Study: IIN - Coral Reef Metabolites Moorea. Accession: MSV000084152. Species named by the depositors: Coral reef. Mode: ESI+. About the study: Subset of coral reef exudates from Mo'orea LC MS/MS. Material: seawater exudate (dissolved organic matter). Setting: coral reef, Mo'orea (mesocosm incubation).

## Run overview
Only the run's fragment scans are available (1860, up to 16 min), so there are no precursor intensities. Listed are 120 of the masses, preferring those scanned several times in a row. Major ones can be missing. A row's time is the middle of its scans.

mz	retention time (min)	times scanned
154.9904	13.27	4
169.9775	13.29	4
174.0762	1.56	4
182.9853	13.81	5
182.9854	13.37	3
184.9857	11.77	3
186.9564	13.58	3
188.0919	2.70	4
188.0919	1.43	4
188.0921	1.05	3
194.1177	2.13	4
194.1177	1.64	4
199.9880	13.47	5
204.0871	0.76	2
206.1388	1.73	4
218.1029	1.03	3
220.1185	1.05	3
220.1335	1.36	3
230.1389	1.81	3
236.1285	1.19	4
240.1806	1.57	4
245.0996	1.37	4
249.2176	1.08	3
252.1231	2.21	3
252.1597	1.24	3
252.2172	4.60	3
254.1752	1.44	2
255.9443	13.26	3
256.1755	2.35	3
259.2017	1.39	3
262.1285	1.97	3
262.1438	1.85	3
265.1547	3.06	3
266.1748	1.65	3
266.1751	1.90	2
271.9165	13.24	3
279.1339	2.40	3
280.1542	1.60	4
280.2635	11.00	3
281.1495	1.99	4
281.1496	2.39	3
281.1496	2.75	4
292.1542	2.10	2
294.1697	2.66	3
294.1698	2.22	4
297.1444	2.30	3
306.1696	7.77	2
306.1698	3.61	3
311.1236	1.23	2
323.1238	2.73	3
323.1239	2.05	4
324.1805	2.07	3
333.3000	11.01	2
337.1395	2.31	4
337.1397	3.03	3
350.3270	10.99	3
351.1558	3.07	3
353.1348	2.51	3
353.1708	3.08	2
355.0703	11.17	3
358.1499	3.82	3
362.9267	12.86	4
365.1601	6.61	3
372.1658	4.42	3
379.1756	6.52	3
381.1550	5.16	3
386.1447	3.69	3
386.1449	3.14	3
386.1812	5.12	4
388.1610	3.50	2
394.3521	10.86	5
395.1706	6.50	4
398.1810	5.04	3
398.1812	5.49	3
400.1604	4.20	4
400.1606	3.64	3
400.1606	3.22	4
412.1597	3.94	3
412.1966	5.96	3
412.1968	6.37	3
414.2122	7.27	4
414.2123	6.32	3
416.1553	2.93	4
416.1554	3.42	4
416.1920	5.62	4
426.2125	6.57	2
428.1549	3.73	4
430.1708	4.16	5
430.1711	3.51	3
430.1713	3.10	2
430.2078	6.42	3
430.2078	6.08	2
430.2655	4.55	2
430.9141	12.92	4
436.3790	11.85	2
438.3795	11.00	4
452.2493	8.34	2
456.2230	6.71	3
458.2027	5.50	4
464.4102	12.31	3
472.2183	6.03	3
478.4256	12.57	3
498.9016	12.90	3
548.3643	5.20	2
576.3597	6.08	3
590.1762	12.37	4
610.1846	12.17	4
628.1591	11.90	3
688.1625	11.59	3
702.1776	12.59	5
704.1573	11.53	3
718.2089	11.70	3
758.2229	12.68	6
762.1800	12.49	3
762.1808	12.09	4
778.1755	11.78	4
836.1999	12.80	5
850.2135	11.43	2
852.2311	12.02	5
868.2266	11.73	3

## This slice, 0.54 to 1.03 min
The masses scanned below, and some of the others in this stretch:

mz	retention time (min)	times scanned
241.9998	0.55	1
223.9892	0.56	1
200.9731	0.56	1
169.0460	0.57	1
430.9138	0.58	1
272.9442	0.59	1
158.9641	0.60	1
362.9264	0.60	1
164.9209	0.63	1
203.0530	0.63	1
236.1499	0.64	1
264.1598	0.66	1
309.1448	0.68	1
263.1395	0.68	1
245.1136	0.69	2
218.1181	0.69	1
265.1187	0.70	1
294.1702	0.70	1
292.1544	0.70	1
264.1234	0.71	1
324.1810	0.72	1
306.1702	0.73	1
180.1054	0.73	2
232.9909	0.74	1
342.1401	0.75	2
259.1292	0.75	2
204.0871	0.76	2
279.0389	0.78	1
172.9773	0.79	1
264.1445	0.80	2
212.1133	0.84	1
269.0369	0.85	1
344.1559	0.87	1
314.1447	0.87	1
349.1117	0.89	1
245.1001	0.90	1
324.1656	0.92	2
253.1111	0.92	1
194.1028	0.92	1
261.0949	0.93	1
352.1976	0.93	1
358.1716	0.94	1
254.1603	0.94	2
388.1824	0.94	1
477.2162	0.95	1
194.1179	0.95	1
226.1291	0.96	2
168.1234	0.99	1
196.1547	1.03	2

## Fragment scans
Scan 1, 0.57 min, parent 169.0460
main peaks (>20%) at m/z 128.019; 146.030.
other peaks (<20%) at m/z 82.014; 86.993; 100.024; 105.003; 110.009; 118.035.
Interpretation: Likely magnesium adduct ion: MgC5H9N2O3+. Confidence 0.93.

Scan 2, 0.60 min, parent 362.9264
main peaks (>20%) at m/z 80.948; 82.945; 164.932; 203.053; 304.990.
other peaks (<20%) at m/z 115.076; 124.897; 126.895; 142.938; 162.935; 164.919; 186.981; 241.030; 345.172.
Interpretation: Reads as salt cluster ion. Confidence 0.80.

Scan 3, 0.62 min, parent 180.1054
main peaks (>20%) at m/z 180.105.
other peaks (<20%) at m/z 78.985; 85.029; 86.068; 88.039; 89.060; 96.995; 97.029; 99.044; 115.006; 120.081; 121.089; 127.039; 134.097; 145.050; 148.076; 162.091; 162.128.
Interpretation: Unknown.

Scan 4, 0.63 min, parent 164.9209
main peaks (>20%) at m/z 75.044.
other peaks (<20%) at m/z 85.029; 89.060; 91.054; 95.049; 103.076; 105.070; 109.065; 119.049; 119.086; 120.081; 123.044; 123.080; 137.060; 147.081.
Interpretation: Not annotated.

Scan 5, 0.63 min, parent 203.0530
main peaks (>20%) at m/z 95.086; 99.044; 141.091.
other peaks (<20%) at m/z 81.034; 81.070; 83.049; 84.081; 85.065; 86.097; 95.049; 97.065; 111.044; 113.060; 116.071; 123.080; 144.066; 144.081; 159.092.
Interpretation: Unknown.

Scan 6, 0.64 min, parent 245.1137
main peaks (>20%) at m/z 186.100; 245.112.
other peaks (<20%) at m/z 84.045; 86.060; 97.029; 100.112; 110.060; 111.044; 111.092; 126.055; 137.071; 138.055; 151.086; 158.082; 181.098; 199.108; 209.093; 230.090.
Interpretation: Likely Palythine, COC1=C(NCC(=O)O)CC(O)(CO)CC1=N (C10H16N2O5, [M+H]+). Confidence 0.74. Class: Carboxylic acids and derivatives.
Peak formulas, by exact mass:
84.045 = C4H6NO+
86.060 = C4H8NO+
97.029 = C5H5O2+
100.112 = C6H14N+
110.060 = C6H8NO+
111.044 = C6H7O2+
111.092 = C6H11N2+
126.055 = C6H8NO2+
137.071 = C7H9N2O+
138.055 = C7H8NO2+
151.086 = C8H11N2O+
158.082 = C7H12NO3+
181.098 = C9H13N2O2+
199.108 = C9H15N2O3+
209.093 = C10H13N2O3+
230.090 = C9H14N2O5+•
245.112 = precursor
Ranked candidates for C10H16N2O5 [M+H]+:
Palythine, COC1=C(NCC(=O)O)CC(O)(CO)CC1=N 74%
none of these 26%

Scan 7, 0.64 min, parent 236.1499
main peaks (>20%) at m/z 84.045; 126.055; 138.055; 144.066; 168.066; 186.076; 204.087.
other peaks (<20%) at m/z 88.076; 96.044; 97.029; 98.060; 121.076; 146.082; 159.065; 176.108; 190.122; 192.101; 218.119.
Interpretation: By mass alone: 121.076 C7H9N2+.

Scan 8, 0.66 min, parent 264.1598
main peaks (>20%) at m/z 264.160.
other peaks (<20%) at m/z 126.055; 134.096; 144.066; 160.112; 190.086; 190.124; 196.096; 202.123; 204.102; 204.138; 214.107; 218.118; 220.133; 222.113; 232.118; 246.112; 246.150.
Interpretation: Composition C15H22NO3+; not identified further. Confidence 0.95.
Peak formulas, by exact mass:
126.055 = C6H8NO2+
134.096 = C9H12N+
144.066 = C6H10NO3+
160.112 = C11H14N+
190.086 = C11H12NO2+
190.124 = C12H16NO+
196.096 = C10H14NO3+
202.123 = C13H16NO+
204.102 = C12H14NO2+
204.138 = C13H18NO+
218.118 = C13H16NO2+
220.133 = C13H18NO2+
222.113 = C12H16NO3+
246.150 = C15H20NO2+
264.160 = precursor

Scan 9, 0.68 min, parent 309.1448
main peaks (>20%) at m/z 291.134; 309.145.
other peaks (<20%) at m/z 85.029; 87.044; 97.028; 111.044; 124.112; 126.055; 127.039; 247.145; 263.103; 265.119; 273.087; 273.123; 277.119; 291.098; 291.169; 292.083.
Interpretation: Tentative composition C15H21N2O5+. The call may need more than this one scan. Confidence 0.54.
Peak formulas, by exact mass:
85.029 = C4H5O2+
87.044 = C4H7O2+
97.028 = C5H5O2+
111.044 = C6H7O2+
124.112 = C8H14N+
126.055 = C6H8NO2+
127.039 = C6H7O3+
247.145 = C14H19N2O2+
263.103 = C13H15N2O4+
265.119 = C13H17N2O4+
273.123 = C15H17N2O3+
277.119 = C14H17N2O4+
291.134 = C15H19N2O4+
309.145 = precursor
Ranked candidates for C15H20N2O5 [M+H]+:
COC(=O)CC(N)C(=O)NC(Cc1ccccc1)C(=O)OC 12%
none of these 88%

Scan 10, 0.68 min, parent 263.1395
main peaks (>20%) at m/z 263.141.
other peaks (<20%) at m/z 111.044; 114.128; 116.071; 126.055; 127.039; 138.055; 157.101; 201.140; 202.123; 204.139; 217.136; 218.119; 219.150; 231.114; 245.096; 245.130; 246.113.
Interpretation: Precursor loses NH3 to 246.113, CH4O to 231.114, CO2 to 219.150, CH3NO to 218.119. By mass alone: 157.101 C12H13+, 138.055 C7H8NO2+, 127.039 C6H7O3+, 126.055 C6H8NO2+, 116.071 C5H10NO2+, 114.128 C7H16N+, 111.044 C6H7O2+.

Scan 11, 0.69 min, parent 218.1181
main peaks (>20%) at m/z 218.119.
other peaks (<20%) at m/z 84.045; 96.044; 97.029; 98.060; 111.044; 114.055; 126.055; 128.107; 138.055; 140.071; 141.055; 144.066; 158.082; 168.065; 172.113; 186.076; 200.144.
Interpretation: Precursor loses CH2O2 to 172.113, C6H6 to 140.071. Ranked ion formulas (unconfirmed): C13H16NO2+ 0.84. Under C13H16NO2+: assigned product ions: 172.113 C12H14N+, 140.071 C7H10NO2+, 138.055 C7H8NO2+, 126.055 C6H8NO2+, 114.055 C5H8NO2+, 111.044 C6H7O2+, 98.060 C5H8NO+, 97.029 C5H5O2+, 96.044 C5H6NO+, 84.045 C4H6NO+.

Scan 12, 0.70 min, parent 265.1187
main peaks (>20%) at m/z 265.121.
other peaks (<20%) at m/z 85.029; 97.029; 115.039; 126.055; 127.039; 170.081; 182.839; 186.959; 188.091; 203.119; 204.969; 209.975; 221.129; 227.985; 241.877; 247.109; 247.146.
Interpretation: Precursor loses H2O to 247.109, CO2 to 221.129. By mass alone: 127.039 C6H7O3+, 126.055 C6H8NO2+, 115.039 C5H7O3+, 97.029 C5H5O2+, 85.029 C4H5O2+.

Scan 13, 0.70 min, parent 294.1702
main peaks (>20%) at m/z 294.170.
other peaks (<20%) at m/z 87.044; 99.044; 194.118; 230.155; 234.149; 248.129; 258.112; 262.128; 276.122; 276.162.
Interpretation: Composition C16H24NO4+; not identified further.

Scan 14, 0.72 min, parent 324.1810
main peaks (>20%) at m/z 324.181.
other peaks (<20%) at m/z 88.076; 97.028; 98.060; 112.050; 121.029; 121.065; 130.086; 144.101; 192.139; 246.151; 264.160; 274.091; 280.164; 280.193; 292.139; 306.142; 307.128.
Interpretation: Tentative composition C17H26NO5+. Another ion of the same compound would help confirm this.

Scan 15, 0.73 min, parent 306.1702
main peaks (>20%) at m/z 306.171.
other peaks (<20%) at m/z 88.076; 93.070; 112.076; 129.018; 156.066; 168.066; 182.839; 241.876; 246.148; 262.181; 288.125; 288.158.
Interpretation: Tentative composition C17H24NO4+. Confidence 0.87.
Peak formulas, by exact mass:
88.076 = C4H10NO+
93.070 = C7H9+
112.076 = C6H10NO+
129.018 = C5H5O4+
156.066 = C7H10NO3+
168.066 = C8H10NO3+
246.148 = C15H20NO2+
262.181 = C16H24NO2+
306.171 = precursor

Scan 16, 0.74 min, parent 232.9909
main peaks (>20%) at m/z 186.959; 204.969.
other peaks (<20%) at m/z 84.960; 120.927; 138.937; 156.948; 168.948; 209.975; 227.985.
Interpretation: Reads as inorganic or metal-containing ion. Confidence 0.80.

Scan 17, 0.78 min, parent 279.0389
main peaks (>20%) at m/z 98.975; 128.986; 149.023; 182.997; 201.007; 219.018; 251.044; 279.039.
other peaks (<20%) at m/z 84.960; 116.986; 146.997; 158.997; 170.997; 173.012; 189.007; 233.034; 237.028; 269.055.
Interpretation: Likely calcium adduct ion: CaC8H15O8+. Confidence 0.87.

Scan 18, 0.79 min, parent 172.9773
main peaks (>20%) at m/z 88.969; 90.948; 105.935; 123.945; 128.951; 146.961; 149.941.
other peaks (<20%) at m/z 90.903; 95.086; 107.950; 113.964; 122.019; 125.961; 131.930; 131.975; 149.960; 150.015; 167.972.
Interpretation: Reads as inorganic or metal-containing ion. Confidence 0.80.

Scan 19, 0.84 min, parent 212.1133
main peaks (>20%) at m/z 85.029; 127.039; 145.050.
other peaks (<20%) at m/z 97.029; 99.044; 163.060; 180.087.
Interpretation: Tentatively Methyl beta-galactoside, COC1OC(CO)C(O)C(O)C1O or a related isomer (C7H14O6, [M+NH4]+). Confidence 0.51.
Peak formulas, by exact mass:
85.029 = C4H5O2+
97.029 = C5H5O2+
99.044 = C5H7O2+
127.039 = C6H7O3+
145.050 = C6H9O4+
163.060 = C6H11O5+
180.087 = C6H14NO5+

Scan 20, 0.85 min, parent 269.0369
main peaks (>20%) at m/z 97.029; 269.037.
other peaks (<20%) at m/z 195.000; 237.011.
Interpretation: Precursor loses CH4O to 237.011. Ranked ion formulas (unconfirmed): C16H10ClO2+ 0.24; C15H10O3P+ 0.09.

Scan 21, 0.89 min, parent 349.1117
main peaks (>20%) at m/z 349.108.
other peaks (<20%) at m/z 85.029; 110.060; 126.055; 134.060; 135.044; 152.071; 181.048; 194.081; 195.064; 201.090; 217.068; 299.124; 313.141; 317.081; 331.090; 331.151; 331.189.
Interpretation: By mass alone: 152.071 C8H10NO2+, 110.060 C6H8NO+, 85.029 C4H5O2+.

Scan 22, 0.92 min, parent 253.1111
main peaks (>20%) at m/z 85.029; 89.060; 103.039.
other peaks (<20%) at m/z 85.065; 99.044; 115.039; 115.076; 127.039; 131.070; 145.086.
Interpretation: By mass alone: 145.086 C7H13O3+, 131.070 C6H11O3+, 115.076 C6H11O2+, 103.039 C4H7O3+, 89.060 C4H9O2+. Possible markers: 89.060 (polyethylene glycol unit). Ranked ion formulas (unconfirmed): C10H21O5S+ 0.17.

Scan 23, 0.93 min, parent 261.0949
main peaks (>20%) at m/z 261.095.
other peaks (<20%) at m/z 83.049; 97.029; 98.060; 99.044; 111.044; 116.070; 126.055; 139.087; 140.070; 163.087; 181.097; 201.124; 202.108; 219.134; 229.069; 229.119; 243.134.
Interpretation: Tentative composition C9H18NaO7+.

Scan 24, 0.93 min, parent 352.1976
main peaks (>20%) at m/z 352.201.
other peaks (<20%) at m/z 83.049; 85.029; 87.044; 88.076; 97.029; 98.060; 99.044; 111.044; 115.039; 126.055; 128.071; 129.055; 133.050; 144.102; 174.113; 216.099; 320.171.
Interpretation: Precursor loses CH4O to 320.171. Ranked ion formulas (unconfirmed): C15H30NO8+ 0.61. Under C15H30NO8+: fragments: 320.171 C14H26NO7+, 174.113 C8H16NO3+, 133.050 C5H9O4+, 129.055 C6H9O3+, 115.039 C5H7O3+, 111.044 C6H7O2+, 99.044 C5H7O2+, 97.029 C5H5O2+, 87.044 C4H7O2+, 85.029 C4H5O2+, 83.049 C5H7O+.

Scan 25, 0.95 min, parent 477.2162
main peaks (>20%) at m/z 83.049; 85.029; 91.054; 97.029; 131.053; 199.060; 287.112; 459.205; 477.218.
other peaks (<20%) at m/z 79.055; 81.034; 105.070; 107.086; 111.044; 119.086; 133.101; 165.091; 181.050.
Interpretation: Precursor loses H2O to 459.205. By mass alone: 165.091 C10H13O2+, 133.101 C10H13+, 119.086 C9H11+, 111.044 C6H7O2+, 107.086 C8H11+, 105.070 C8H9+, 97.029 C5H5O2+, 91.054 C7H7+, 85.029 C4H5O2+, 83.049 C5H7O+, 81.034 C5H5O+, 79.055 C6H7+. Possible markers: 91.054 (benzyl or tropylium). Ranked ion formulas (unconfirmed): C22H37O9S+ 0.26.

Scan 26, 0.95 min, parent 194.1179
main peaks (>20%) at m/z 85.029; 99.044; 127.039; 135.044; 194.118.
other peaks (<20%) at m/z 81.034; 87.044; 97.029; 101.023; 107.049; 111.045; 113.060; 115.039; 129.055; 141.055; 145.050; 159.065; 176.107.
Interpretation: Precursor loses H2O to 176.107, C3H9N to 135.044. Ranked ion formulas (unconfirmed): C11H16NO2+ 0.74. If right, neutral C11H15NO2, [M+H]+. Under C11H16NO2+: assigned product ions: 176.107 C11H14NO+, 135.044 C8H7O2+, 113.060 C6H9O2+, 111.045 C6H7O2+, 107.049 C7H7O+, 99.044 C5H7O2+, 97.029 C5H5O2+, 87.044 C4H7O2+, 85.029 C4H5O2+, 81.034 C5H5O+.

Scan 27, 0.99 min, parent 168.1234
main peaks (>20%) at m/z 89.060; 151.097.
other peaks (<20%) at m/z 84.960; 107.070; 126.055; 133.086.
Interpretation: Likely Triethylene glycol, OCCOCCOCCO (C6H14O4, [M+NH4]+). Confidence 0.81.
Peak formulas, by exact mass:
89.060 = C4H9O2+ (piece *CCOCCO)
107.070 = C4H11O3+ (piece *OCCOCCO)
133.086 = C6H13O3+
151.097 = C6H15O4+
Ranked candidates for C6H14O4 [M+NH4]+:
Triethylene glycol, OCCOCCOCCO 81%
none of these 19%

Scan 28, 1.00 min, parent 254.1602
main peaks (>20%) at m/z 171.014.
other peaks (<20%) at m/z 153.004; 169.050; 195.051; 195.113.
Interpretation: Tentative composition C10H24NO6+. The call may need more than this one scan.

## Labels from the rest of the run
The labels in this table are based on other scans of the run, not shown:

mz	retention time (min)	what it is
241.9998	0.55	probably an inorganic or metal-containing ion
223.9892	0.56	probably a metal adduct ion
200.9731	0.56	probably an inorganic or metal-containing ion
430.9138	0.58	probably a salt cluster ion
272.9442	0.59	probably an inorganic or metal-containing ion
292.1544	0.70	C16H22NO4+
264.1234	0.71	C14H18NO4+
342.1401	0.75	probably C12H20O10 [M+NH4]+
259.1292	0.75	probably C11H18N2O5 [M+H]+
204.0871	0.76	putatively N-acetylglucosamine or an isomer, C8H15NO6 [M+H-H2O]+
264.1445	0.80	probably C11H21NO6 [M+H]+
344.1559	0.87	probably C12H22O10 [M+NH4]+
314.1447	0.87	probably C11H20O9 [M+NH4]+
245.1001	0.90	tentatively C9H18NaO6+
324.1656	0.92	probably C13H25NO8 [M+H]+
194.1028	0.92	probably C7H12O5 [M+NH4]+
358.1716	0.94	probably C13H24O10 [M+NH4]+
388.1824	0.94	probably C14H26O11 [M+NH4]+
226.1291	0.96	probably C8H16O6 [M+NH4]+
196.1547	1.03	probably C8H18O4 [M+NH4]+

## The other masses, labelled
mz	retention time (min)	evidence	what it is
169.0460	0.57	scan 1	probably a magnesium adduct ion
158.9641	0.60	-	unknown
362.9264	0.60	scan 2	probably a salt cluster ion
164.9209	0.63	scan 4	unknown
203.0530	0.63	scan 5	unknown
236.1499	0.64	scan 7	unknown
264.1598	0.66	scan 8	C15H22NO3+
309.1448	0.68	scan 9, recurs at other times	tentatively C15H21N2O5+ (perhaps background, or a peak's tail)
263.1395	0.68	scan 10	unknown
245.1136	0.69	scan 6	likely Palythine, C10H16N2O5 [M+H]+
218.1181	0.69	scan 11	unknown
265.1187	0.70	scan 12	unknown
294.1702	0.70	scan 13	probably C16H24NO4+
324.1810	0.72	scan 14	tentatively C17H26NO5+
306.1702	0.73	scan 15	tentatively C17H24NO4+
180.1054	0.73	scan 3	unknown
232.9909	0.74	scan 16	probably an inorganic or metal-containing ion
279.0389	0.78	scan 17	probably a calcium adduct ion
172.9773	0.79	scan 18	probably an inorganic or metal-containing ion
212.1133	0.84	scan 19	tentatively Methyl beta-galactoside or an isomer, C7H14O6 [M+NH4]+
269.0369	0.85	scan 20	unknown
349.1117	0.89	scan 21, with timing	probably [M+Na]+ of the molecule that gives 344.1559 (C12H22O10)
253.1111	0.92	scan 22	unknown
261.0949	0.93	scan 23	tentatively C9H18NaO7+
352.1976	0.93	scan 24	unknown
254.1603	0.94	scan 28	tentatively C10H24NO6+
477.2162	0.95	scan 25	unknown
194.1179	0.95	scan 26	unknown
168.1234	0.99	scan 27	likely Triethylene glycol, C6H14O4 [M+NH4]+, usually a lab contaminant

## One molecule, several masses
- At 0.87 min, 2 masses probably come from one molecule, C12H22O10: 344.1559 [M+NH4]+ and 349.1117 [M+Na]+.